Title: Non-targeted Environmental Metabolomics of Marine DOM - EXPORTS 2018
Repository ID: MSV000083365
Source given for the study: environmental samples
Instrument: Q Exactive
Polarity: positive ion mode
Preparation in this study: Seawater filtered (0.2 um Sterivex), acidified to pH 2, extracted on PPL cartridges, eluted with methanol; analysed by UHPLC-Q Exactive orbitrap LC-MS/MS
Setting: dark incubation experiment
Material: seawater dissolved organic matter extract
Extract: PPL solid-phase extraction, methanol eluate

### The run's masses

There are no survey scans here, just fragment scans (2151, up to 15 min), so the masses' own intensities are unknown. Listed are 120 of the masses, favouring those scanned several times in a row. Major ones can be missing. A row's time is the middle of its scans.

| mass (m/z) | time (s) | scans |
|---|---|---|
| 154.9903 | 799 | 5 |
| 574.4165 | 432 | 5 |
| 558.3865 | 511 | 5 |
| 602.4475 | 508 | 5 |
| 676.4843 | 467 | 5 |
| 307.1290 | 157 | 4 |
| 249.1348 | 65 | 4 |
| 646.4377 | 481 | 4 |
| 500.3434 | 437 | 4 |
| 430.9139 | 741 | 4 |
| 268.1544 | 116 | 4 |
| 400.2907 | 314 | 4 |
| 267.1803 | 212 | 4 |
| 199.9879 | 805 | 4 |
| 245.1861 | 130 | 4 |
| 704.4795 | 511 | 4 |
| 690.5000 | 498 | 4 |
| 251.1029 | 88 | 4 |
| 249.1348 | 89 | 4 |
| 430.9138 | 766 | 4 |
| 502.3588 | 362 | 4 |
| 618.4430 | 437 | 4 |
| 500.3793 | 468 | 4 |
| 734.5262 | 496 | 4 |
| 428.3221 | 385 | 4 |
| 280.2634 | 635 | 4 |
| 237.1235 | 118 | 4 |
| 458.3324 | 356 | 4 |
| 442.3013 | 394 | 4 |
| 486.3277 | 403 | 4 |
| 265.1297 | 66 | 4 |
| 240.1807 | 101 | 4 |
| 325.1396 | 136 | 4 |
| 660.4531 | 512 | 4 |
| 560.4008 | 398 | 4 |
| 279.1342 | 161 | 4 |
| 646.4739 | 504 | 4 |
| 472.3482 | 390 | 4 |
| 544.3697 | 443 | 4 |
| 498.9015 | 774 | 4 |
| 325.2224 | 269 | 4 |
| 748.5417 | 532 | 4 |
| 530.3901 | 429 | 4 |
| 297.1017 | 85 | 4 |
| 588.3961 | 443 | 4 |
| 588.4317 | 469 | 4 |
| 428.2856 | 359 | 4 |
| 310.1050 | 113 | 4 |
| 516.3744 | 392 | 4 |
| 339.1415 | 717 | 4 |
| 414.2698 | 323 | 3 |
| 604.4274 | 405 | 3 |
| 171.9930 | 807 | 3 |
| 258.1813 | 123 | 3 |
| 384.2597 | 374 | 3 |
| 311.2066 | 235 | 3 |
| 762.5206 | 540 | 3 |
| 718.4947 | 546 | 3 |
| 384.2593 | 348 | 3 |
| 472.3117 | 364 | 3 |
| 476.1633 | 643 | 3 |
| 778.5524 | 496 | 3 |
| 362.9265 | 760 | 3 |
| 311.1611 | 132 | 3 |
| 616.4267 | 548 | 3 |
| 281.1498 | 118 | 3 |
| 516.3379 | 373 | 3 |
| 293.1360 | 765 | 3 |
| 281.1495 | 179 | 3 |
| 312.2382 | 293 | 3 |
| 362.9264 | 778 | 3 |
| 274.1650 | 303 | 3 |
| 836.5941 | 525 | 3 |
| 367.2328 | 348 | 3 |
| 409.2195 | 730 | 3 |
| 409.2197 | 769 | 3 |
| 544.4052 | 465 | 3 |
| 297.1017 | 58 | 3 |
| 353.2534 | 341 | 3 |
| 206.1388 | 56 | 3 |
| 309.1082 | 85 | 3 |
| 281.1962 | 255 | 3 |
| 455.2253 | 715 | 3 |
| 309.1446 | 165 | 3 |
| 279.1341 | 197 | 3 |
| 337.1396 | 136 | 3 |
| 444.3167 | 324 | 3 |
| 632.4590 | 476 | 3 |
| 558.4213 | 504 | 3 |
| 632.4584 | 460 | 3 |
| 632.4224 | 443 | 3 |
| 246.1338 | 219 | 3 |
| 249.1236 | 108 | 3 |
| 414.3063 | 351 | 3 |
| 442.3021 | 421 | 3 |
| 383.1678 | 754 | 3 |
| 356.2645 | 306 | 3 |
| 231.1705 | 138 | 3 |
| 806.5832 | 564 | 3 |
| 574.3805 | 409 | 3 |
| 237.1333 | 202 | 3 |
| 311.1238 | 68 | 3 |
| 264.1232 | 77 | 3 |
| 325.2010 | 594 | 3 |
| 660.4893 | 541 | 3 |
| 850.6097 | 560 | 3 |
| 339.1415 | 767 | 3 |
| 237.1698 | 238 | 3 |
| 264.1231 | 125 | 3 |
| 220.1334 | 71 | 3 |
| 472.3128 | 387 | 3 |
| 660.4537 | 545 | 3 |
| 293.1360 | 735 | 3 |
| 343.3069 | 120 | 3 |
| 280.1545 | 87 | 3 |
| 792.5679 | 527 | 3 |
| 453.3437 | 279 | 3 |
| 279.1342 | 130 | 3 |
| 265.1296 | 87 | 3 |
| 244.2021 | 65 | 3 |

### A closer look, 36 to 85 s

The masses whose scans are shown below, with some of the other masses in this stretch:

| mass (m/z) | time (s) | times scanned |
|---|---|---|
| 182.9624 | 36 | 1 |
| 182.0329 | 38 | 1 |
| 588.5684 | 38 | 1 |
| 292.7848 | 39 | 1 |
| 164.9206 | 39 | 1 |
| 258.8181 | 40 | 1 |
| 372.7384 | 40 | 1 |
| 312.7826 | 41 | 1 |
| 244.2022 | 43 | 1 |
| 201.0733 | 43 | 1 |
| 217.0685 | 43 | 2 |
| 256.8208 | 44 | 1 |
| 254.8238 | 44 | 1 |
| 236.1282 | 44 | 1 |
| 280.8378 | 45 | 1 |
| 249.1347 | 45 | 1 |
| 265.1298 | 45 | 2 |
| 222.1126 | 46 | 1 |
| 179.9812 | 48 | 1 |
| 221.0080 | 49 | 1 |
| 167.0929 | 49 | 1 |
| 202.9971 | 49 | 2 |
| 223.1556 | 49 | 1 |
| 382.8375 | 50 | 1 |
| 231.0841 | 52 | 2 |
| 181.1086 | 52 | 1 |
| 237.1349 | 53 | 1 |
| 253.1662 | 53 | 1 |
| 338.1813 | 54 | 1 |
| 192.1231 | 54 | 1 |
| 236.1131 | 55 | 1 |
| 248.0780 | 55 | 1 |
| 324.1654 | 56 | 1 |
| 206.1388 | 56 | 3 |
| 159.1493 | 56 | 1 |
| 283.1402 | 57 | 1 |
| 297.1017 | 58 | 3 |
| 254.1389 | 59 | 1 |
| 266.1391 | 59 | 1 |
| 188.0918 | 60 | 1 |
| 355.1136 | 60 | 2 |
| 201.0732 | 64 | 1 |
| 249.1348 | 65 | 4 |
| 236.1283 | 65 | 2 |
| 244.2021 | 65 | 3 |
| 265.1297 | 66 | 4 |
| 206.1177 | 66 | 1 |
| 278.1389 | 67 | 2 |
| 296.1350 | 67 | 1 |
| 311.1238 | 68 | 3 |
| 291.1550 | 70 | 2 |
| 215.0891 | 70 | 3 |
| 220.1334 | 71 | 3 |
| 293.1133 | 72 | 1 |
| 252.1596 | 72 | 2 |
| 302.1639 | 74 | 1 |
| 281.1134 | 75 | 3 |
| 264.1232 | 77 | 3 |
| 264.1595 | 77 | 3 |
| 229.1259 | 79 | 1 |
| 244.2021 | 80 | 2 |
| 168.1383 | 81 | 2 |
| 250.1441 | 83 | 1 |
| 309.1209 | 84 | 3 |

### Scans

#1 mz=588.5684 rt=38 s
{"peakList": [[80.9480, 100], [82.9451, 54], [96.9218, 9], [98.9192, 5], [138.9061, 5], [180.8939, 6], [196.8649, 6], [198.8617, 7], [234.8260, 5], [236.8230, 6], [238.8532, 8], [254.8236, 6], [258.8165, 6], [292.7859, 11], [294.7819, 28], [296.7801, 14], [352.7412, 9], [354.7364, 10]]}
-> Reads as inorganic or metal-containing ion. (p = 0.80)

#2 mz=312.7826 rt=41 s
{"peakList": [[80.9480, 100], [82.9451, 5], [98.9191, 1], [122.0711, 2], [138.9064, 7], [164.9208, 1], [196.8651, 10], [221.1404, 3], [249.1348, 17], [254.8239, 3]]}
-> Reads as inorganic or metal-containing ion. (p = 0.80)

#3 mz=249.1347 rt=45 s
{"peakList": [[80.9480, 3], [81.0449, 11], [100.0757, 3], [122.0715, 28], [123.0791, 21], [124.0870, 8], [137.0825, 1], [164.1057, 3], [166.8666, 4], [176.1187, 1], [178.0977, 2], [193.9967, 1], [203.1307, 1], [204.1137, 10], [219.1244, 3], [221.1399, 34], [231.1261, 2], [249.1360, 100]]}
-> C12H17N4O2+; most likely C12H16N4O2 as [M+H]+. No structure assigned. (p = 0.85).
Fragment ions:
249.1360 = C12H17N4O2+ (precursor)
219.1244 = C11H15N4O+ (CH2O lost)
204.1137 = C11H14N3O+ (CH3NO lost)
178.0977 = C9H12N3O+ (C3H5NO lost)
176.1187 = C10H14N3+ (C2H3NO2 lost)
124.0870 = C6H10N3+
123.0791 = C6H9N3+•
122.0715 = C6H8N3+
100.0757 = C5H10NO+
81.0449 = C4H5N2+
Chance of each structure for C12H16N4O2 [M+H]+:
13% CC(=CC=CO)N(C=O)Cc1cnc(C)nc1N (in silico)
87% not listed

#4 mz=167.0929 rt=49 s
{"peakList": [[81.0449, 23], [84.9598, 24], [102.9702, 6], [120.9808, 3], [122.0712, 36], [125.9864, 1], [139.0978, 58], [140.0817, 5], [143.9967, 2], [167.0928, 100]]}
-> Tentatively 4-amino-5-formamidomethyl-2-methylpyrimidine, Cc1ncc(CNC=O)c(N)n1 (C7H10N4O, [M+H]+). (p = 0.65).
Fragment ions:
167.0928 = C7H11N4O+ (precursor)
140.0817 = C6H10N3O+ (HCN lost)
139.0978 = C6H11N4+ (CO lost)
122.0712 = C6H8N3+ (CH3NO lost)
81.0449 = C4H5N2+ (C3H6N2O lost)
Chance of each structure for C7H10N4O [M+H]+:
65% 4-amino-5-formamidomethyl-2-methylpyrimidine, Cc1ncc(CNC=O)c(N)n1
35% not listed

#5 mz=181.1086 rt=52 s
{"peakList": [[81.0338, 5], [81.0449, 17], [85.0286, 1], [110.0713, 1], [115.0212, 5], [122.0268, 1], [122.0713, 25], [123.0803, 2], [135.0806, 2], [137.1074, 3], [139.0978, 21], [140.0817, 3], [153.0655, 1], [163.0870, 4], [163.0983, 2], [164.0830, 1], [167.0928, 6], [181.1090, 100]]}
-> Ion formula C8H13N4O+; adduct and structure open. (p = 1.00).
Fragment ions:
181.1090 = C8H13N4O+ (precursor)
167.0928 = C7H11N4O+ (CH2 lost)
163.0983 = C8H11N4+ (H2O lost)
140.0817 = C6H10N3O+ (C2H3N lost)
139.0978 = C6H11N4+ (C2H2O lost)
122.0713 = C6H8N3+ (C2H5NO lost)
110.0713 = C5H8N3+ (C3H5NO lost)
81.0449 = C4H5N2+
81.0338 = C5H5O+

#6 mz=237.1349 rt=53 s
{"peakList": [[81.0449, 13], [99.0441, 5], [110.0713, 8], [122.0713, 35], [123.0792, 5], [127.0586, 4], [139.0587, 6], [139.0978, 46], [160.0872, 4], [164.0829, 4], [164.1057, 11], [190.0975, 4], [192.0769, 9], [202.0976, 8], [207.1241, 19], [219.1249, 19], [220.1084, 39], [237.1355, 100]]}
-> Ion formula C11H17N4O2+; adduct and structure open. Another ion of the same compound would help confirm this. (p = 0.97).
Fragment ions:
237.1355 = C11H17N4O2+ (precursor)
220.1084 = C11H14N3O2+ (NH3 lost)
219.1249 = C11H15N4O+ (H2O lost)
207.1241 = C10H15N4O+ (CH2O lost)
202.0976 = C11H12N3O+ (H2O + NH3 lost)
192.0769 = C9H10N3O2+ (C2H7N lost)
190.0975 = C10H12N3O+ (CH5NO lost)
164.1057 = C8H12N4+•
164.0829 = C8H10N3O+ (C3H7NO lost)
160.0872 = C9H10N3+ (C2H7NO2 lost)
139.0978 = C6H11N4+ (C5H6O2 lost)
123.0792 = C6H9N3+•
122.0713 = C6H8N3+
110.0713 = C5H8N3+
99.0441 = C5H7O2+
81.0449 = C4H5N2+

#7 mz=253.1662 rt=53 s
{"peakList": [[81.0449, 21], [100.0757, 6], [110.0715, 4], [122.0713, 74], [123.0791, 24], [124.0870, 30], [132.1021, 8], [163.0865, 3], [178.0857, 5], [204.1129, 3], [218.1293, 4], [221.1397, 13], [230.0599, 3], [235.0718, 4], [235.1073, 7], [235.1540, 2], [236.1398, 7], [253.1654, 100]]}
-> Ion formula C12H21N4O2+; adduct and structure open. (p = 0.99).
Fragment ions:
253.1654 = C12H21N4O2+ (precursor)
236.1398 = C12H18N3O2+ (NH3 lost)
218.1293 = C12H16N3O+ (H2O + NH3 lost)
204.1129 = C11H14N3O+
178.0857 = C10H12NO2+ (C2H9N3 lost)
132.1021 = C6H14NO2+
124.0870 = C6H10N3+
123.0791 = C6H9N3+•
122.0713 = C6H8N3+
110.0715 = C5H8N3+
100.0757 = C5H10NO+
81.0449 = C4H5N2+

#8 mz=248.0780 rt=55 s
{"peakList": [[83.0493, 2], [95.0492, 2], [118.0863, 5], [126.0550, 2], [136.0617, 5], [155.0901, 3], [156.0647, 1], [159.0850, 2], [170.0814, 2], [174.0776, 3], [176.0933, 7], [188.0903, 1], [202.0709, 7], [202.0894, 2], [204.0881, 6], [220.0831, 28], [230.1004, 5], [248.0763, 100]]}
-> Precursor loses CO to 220.0831, CO2 to 204.0881, C2H2O3 to 174.0776. Formula candidates: C10H10N5O3+ 0.91. If right, neutral C10H9N5O3, [M+H]+. Under C10H10N5O3+: peaks explained: 220.0831 C9H10N5O2+, 204.0881 C9H10N5O+, 176.0933 C8H10N5+, 174.0776 C8H8N5+, 136.0617 C5H6N5+, 126.0550 C6H8NO2+, 95.0492 C6H7O+, 83.0493 C5H7O+.

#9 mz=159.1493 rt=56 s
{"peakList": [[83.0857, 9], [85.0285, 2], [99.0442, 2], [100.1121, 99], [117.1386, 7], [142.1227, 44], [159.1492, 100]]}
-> Likely N-(6-aminohexyl)acetamide, CC(=O)NCCCCCCN (C8H18N2O, [M+H]+). (p = 0.74).
Fragment ions:
159.1492 = C8H19N2O+ (precursor)
142.1227 = C8H16NO+ (NH3 lost)
117.1386 = C6H17N2+ (C2H2O lost)
100.1121 = C6H14N+ (*CCCCCCN)
83.0857 = C6H11+ (C2H8N2O lost)
Chance of each structure for C8H18N2O [M+H]+:
74% N-(6-aminohexyl)acetamide, CC(=O)NCCCCCCN
26% not listed

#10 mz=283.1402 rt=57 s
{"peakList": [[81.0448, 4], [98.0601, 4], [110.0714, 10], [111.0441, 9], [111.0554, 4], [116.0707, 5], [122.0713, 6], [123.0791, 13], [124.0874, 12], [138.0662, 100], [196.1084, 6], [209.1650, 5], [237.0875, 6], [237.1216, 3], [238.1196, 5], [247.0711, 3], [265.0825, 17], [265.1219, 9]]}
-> Fragments with one fitting formula: 138.0662 C6H8N3O+, 124.0874 C6H10N3+, 122.0713 C6H8N3+, 111.0441 C6H7O2+, 110.0714 C5H8N3+. Formula candidates: C12H19N4O4+ 0.33.

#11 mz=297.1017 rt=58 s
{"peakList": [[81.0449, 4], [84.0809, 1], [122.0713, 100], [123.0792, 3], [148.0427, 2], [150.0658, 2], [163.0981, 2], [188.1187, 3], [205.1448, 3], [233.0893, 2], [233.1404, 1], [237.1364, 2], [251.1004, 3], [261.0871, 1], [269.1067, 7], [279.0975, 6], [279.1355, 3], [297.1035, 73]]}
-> Ion formula C12H17N4O3S+; adduct and structure open. (p = 0.98).
Fragment ions:
297.1035 = C12H17N4O3S+ (precursor)
269.1067 = C11H17N4O2S+ (CO lost)
122.0713 = C6H8N3+
81.0449 = C4H5N2+

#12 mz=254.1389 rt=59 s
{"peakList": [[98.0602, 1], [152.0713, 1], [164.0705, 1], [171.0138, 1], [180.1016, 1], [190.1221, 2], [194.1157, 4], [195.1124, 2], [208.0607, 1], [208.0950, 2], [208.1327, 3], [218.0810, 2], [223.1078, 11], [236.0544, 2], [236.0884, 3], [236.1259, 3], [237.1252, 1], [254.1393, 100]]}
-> Ion formula C13H20NO4+; adduct and structure open. Another ion of the same compound would help confirm this.

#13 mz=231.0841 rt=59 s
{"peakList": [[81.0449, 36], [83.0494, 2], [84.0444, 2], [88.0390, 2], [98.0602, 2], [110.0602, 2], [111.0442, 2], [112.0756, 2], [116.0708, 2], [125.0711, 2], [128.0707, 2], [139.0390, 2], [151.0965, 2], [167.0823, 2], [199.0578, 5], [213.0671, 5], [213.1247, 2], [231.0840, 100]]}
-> Best ion formula, uncertain: C8H16NaO6+. This scan alone may not settle the call.

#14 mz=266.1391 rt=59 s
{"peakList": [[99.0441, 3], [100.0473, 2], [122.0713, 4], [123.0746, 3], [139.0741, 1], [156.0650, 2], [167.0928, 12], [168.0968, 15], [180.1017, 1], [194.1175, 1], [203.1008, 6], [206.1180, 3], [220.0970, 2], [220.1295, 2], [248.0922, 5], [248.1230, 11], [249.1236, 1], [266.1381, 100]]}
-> Best ion formula, uncertain: C14H20NO4+. This scan alone may not settle the call.

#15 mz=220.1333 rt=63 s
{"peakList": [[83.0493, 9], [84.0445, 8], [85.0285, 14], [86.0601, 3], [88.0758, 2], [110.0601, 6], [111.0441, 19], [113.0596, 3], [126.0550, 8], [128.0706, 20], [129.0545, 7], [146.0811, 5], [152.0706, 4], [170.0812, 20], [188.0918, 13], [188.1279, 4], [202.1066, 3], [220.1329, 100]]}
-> C13H18NO2+; most likely C13H17NO2 as [M+H]+. No structure assigned. (p = 0.79).
Fragment ions:
220.1329 = C13H18NO2+ (precursor)
152.0706 = C8H10NO2+ (C5H8 lost)
128.0706 = C6H10NO2+ (C7H8 lost)
126.0550 = C6H8NO2+ (C7H10 lost)
113.0596 = C6H9O2+
111.0441 = C6H7O2+
110.0601 = C6H8NO+
88.0758 = C4H10NO+
86.0601 = C4H8NO+
85.0285 = C4H5O2+
84.0445 = C4H6NO+
83.0493 = C5H7O+

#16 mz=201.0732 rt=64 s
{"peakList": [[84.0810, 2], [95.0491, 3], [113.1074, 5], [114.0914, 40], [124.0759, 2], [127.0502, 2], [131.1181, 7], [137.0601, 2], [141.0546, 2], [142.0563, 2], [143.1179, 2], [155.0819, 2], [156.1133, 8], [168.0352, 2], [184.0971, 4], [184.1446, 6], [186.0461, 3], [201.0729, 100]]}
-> Best ion formula, uncertain: C7H14NaO5+. The call may need more than this one scan.

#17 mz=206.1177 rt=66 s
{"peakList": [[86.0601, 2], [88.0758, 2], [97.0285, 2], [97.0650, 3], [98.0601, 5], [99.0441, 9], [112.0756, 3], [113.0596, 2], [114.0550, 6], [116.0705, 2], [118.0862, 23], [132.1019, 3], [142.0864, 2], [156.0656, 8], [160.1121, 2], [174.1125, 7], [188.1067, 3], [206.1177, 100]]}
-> Best ion formula, uncertain: C12H16NO2+. (p = 0.81).
Fragment ions:
206.1177 = C12H16NO2+ (precursor)
188.1067 = C12H14NO+ (H2O lost)
160.1121 = C11H14N+ (CH2O2 lost)
142.0864 = C7H12NO2+ (C5H4 lost)
118.0862 = C5H12NO2+ (C7H4 lost)
116.0705 = C5H10NO2+ (C7H6 lost)
114.0550 = C5H8NO2+ (C7H8 lost)
113.0596 = C6H9O2+ (C6H7N lost)
112.0756 = C6H10NO+ (C6H6O lost)
99.0441 = C5H7O2+
98.0601 = C5H8NO+
97.0650 = C6H9O+
97.0285 = C5H5O2+
88.0758 = C4H10NO+
86.0601 = C4H8NO+

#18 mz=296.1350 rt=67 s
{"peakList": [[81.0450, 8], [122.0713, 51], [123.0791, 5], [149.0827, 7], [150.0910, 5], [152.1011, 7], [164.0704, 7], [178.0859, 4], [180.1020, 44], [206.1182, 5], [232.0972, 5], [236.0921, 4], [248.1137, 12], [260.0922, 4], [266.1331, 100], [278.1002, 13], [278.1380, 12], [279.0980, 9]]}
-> Fragments with one fitting formula: 149.0827 C7H9N4+, 122.0713 C6H8N3+, 81.0450 C4H5N2+.

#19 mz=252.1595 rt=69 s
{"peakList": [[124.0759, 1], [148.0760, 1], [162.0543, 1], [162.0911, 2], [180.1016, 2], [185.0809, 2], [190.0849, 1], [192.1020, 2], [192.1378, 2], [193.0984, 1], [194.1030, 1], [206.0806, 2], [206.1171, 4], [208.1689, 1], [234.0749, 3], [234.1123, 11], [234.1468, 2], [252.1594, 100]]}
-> Best ion formula, uncertain: C14H22NO3+.

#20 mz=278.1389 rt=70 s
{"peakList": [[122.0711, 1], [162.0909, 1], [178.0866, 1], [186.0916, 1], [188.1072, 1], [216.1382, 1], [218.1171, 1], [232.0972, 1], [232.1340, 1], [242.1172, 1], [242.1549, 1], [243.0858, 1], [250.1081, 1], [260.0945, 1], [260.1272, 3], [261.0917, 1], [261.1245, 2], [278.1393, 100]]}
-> C15H20NO4+; most likely C15H19NO4 as [M+H]+. No structure assigned. (p = 0.79).
Fragment ions:
278.1393 = C15H20NO4+ (precursor)
250.1081 = C13H16NO4+ (C2H4 lost)
242.1172 = C15H16NO2+ (2 H2O lost)
232.1340 = C14H18NO2+ (CH2O2 lost)
232.0972 = C13H14NO3+ (C2H6O lost)
218.1171 = C13H16NO2+ (C2H4O2 lost)
216.1382 = C14H18NO+ (CH2O3 lost)
188.1072 = C12H14NO+ (C3H6O3 lost)
186.0916 = C12H12NO+ (C3H8O3 lost)
178.0866 = C10H12NO2+
162.0909 = C10H12NO+

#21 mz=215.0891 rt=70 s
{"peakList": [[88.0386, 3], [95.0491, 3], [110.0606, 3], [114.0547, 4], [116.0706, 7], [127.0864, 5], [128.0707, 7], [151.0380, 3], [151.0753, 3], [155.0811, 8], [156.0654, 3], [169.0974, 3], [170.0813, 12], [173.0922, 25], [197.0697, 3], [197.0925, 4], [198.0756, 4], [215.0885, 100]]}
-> Best ion formula, uncertain: C8H16NaO5+. This scan alone may not settle the call.

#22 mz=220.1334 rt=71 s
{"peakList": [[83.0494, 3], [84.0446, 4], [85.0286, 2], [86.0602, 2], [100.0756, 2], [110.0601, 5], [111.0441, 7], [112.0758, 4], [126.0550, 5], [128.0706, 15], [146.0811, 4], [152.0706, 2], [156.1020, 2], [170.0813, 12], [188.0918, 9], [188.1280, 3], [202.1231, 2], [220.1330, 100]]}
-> C13H18NO2+; most likely C13H17NO2 as [M+H]+. No structure assigned. (p = 0.79).
Fragment ions:
220.1330 = C13H18NO2+ (precursor)
202.1231 = C13H16NO+ (H2O lost)
156.1020 = C8H14NO2+ (C5H4 lost)
152.0706 = C8H10NO2+ (C5H8 lost)
128.0706 = C6H10NO2+ (C7H8 lost)
126.0550 = C6H8NO2+ (C7H10 lost)
112.0758 = C6H10NO+
111.0441 = C6H7O2+
110.0601 = C6H8NO+
100.0756 = C5H10NO+
86.0602 = C4H8NO+
85.0286 = C4H5O2+
84.0446 = C4H6NO+
83.0494 = C5H7O+

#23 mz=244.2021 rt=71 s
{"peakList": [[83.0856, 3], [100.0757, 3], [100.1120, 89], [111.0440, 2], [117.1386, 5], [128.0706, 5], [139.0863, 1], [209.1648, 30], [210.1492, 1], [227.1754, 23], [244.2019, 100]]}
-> Tentatively N'-(6-aminohexyl)hexanediamide, NCCCCCCNC(=O)CCCCC(N)=O (C12H25N3O2, [M+H]+). (p = 0.52).
Fragment ions:
244.2019 = C12H26N3O2+ (precursor)
227.1754 = C12H23N2O2+ (NH3 lost)
209.1648 = C12H21N2O+ (H2O + NH3 lost)
128.0706 = C6H10NO2+
117.1386 = C6H17N2+
100.1120 = C6H14N+
Chance of each structure for C12H25N3O2 [M+H]+:
52% N'-(6-aminohexyl)hexanediamide, NCCCCCCNC(=O)CCCCC(N)=O
48% not listed

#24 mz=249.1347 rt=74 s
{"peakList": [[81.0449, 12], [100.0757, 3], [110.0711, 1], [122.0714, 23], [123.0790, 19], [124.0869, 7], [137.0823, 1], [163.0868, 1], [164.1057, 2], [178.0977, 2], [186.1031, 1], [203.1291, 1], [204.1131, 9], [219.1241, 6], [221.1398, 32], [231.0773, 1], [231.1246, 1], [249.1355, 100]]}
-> C12H17N4O2+; most likely C12H16N4O2 as [M+H]+. No structure assigned. (p = 0.85).
Fragment ions:
249.1355 = C12H17N4O2+ (precursor)
219.1241 = C11H15N4O+ (CH2O lost)
204.1131 = C11H14N3O+ (CH3NO lost)
178.0977 = C9H12N3O+ (C3H5NO lost)
124.0869 = C6H10N3+
123.0790 = C6H9N3+•
122.0714 = C6H8N3+
100.0757 = C5H10NO+
81.0449 = C4H5N2+
Chance of each structure for C12H16N4O2 [M+H]+:
13% CC(=CC=CO)N(C=O)Cc1cnc(C)nc1N (in silico)
87% not listed

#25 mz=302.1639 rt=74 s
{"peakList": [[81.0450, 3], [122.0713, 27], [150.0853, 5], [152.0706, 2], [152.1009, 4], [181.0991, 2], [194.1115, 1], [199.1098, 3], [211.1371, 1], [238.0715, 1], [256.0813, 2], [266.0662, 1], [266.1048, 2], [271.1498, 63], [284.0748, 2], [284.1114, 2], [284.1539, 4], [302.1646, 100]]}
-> Fragments with one fitting formula: 122.0713 C6H8N3+, 81.0450 C4H5N2+.

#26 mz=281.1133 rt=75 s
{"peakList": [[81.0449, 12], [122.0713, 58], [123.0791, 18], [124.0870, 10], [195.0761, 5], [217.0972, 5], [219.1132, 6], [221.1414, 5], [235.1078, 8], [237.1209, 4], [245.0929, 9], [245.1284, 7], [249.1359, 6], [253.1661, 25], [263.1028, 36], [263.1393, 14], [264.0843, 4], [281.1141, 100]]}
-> Ion formula C13H17N2O5+; adduct and structure open. This scan alone may not settle the call.

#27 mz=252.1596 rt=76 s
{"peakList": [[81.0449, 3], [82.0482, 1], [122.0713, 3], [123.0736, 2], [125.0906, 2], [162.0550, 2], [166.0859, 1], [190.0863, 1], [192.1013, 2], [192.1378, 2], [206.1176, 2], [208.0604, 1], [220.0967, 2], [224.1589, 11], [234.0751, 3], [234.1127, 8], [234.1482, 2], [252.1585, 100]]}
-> Best ion formula, uncertain: C14H22NO3+. This scan alone may not settle the call.

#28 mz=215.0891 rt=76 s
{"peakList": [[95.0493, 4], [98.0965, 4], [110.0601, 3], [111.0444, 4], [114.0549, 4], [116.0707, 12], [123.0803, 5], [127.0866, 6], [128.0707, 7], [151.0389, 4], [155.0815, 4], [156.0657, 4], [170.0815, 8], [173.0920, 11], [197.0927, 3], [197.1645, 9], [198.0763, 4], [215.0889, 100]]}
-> Fragments with one fitting formula: 173.0920 C7H13N2O3+, 170.0815 C8H12NO3+, 156.0657 C7H10NO3+, 155.0815 C7H11N2O2+, 110.0601 C6H8NO+.

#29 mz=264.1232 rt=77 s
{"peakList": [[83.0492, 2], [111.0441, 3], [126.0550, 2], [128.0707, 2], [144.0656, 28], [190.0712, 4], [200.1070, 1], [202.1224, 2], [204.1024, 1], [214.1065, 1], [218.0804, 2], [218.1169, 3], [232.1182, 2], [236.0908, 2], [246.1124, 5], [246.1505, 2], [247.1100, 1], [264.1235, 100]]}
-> C14H18NO4+; most likely C14H17NO4 as [M+H]+. No structure assigned. (p = 0.72).
Fragment ions:
264.1235 = C14H18NO4+ (precursor)
246.1124 = C14H16NO3+ (H2O lost)
218.1169 = C13H16NO2+ (CH2O2 lost)
218.0804 = C12H12NO3+ (C2H6O lost)
214.1065 = C10H16NO4+ (C4H2 lost)
204.1024 = C12H14NO2+ (C2H4O2 lost)
202.1224 = C13H16NO+ (CH2O3 lost)
200.1070 = C13H14NO+ (CH2O2 + H2O lost)
144.0656 = C6H10NO3+
128.0707 = C6H10NO2+
126.0550 = C6H8NO2+
111.0441 = C6H7O2+
83.0492 = C5H7O+
Chance of each structure for C14H17NO4 [M+H]+:
30% 2-morpholin-4-yl-4-oxo-4-phenylbutanoic acid, O=C(CC(C(=O)O)N1CCOCC1)c1ccccc1
70% not listed

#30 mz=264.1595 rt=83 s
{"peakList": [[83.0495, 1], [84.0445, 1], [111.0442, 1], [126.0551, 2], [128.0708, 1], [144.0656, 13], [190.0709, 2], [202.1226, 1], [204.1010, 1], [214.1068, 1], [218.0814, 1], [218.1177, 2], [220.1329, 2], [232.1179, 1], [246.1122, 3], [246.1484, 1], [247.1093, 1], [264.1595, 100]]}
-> Best ion formula, uncertain: C15H22NO3+. (p = 0.76).
Fragment ions:
264.1595 = C15H22NO3+ (precursor)
246.1484 = C15H20NO2+ (H2O lost)
220.1329 = C13H18NO2+ (C2H4O lost)
218.1177 = C13H16NO2+ (C2H6O lost)
202.1226 = C13H16NO+ (C2H6O2 lost)
144.0656 = C6H10NO3+
128.0708 = C6H10NO2+
126.0551 = C6H8NO2+
111.0442 = C6H7O2+
84.0445 = C4H6NO+
83.0495 = C5H7O+

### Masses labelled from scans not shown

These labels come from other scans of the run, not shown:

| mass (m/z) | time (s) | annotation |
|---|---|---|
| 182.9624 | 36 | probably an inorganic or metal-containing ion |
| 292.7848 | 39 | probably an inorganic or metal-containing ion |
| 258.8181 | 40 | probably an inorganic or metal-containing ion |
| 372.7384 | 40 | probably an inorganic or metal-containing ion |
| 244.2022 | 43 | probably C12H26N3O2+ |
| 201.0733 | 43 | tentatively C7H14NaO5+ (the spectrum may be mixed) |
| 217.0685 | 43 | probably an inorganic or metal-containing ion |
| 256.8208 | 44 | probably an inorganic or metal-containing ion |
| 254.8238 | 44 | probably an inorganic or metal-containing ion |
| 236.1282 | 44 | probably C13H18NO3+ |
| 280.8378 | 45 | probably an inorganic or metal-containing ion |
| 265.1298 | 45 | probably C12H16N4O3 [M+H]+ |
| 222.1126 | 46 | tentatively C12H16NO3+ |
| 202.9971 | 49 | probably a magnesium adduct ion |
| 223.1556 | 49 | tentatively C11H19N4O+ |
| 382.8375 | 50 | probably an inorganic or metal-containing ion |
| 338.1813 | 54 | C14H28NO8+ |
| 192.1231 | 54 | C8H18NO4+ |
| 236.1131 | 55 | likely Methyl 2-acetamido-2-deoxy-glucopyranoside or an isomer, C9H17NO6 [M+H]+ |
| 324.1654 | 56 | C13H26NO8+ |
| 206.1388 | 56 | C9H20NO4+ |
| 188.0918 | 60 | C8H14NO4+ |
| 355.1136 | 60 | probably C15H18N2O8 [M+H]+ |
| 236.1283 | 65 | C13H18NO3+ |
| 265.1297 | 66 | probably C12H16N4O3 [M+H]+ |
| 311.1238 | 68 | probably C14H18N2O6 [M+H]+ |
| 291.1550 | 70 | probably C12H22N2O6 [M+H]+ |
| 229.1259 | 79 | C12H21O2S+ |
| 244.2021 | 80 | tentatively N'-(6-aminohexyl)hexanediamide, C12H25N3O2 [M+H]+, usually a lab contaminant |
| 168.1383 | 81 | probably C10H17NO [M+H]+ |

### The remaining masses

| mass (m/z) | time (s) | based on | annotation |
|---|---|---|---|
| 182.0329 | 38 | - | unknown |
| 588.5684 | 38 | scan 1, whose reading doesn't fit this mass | unknown |
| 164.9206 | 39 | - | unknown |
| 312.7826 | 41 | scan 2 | probably an inorganic or metal-containing ion |
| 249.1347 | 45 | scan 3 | probably C12H16N4O2 [M+H]+ |
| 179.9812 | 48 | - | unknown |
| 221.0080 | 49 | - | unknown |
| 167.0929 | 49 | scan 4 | tentatively 4-amino-5-formamidomethyl-2-methylpyrimidine, C7H10N4O [M+H]+ |
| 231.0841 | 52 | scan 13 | tentatively C8H16NaO6+ |
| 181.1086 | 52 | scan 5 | C8H13N4O+ |
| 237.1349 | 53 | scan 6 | probably C11H17N4O2+ |
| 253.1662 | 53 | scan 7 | C12H21N4O2+ |
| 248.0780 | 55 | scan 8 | unknown |
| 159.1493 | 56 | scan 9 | likely N-(6-aminohexyl)acetamide, C8H18N2O [M+H]+ |
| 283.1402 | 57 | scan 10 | unknown |
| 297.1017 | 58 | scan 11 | C12H17N4O3S+ |
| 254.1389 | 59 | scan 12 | probably C13H20NO4+ |
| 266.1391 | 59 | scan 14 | tentatively C14H20NO4+ |
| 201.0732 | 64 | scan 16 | tentatively C7H14NaO5+ |
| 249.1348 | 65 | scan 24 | probably C12H16N4O2 [M+H]+ |
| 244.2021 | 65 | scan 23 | tentatively N'-(6-aminohexyl)hexanediamide, C12H25N3O2 [M+H]+, usually a lab contaminant |
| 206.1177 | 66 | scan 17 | tentatively C12H16NO2+ |
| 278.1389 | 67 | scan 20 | probably C15H19NO4 [M+H]+ |
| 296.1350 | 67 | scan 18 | unknown |
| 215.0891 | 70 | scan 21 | tentatively C8H16NaO5+ |
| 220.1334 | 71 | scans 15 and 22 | probably C13H17NO2 [M+H]+ |
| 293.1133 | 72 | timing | probably [M+H-H2O]+ of the molecule that gives 311.1238 (C14H18N2O6) |
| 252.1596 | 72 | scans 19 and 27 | tentatively C14H22NO3+ |
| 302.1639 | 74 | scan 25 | unknown |
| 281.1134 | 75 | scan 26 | probably C13H17N2O5+ |
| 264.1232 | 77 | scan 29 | probably C14H17NO4 [M+H]+ |
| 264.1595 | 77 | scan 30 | tentatively C15H22NO3+ |
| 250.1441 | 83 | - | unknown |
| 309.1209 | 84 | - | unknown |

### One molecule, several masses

- At 68 s, 2 masses probably come from one molecule, C14H18N2O6: 311.1238 [M+H]+ and 293.1133 [M+H-H2O]+.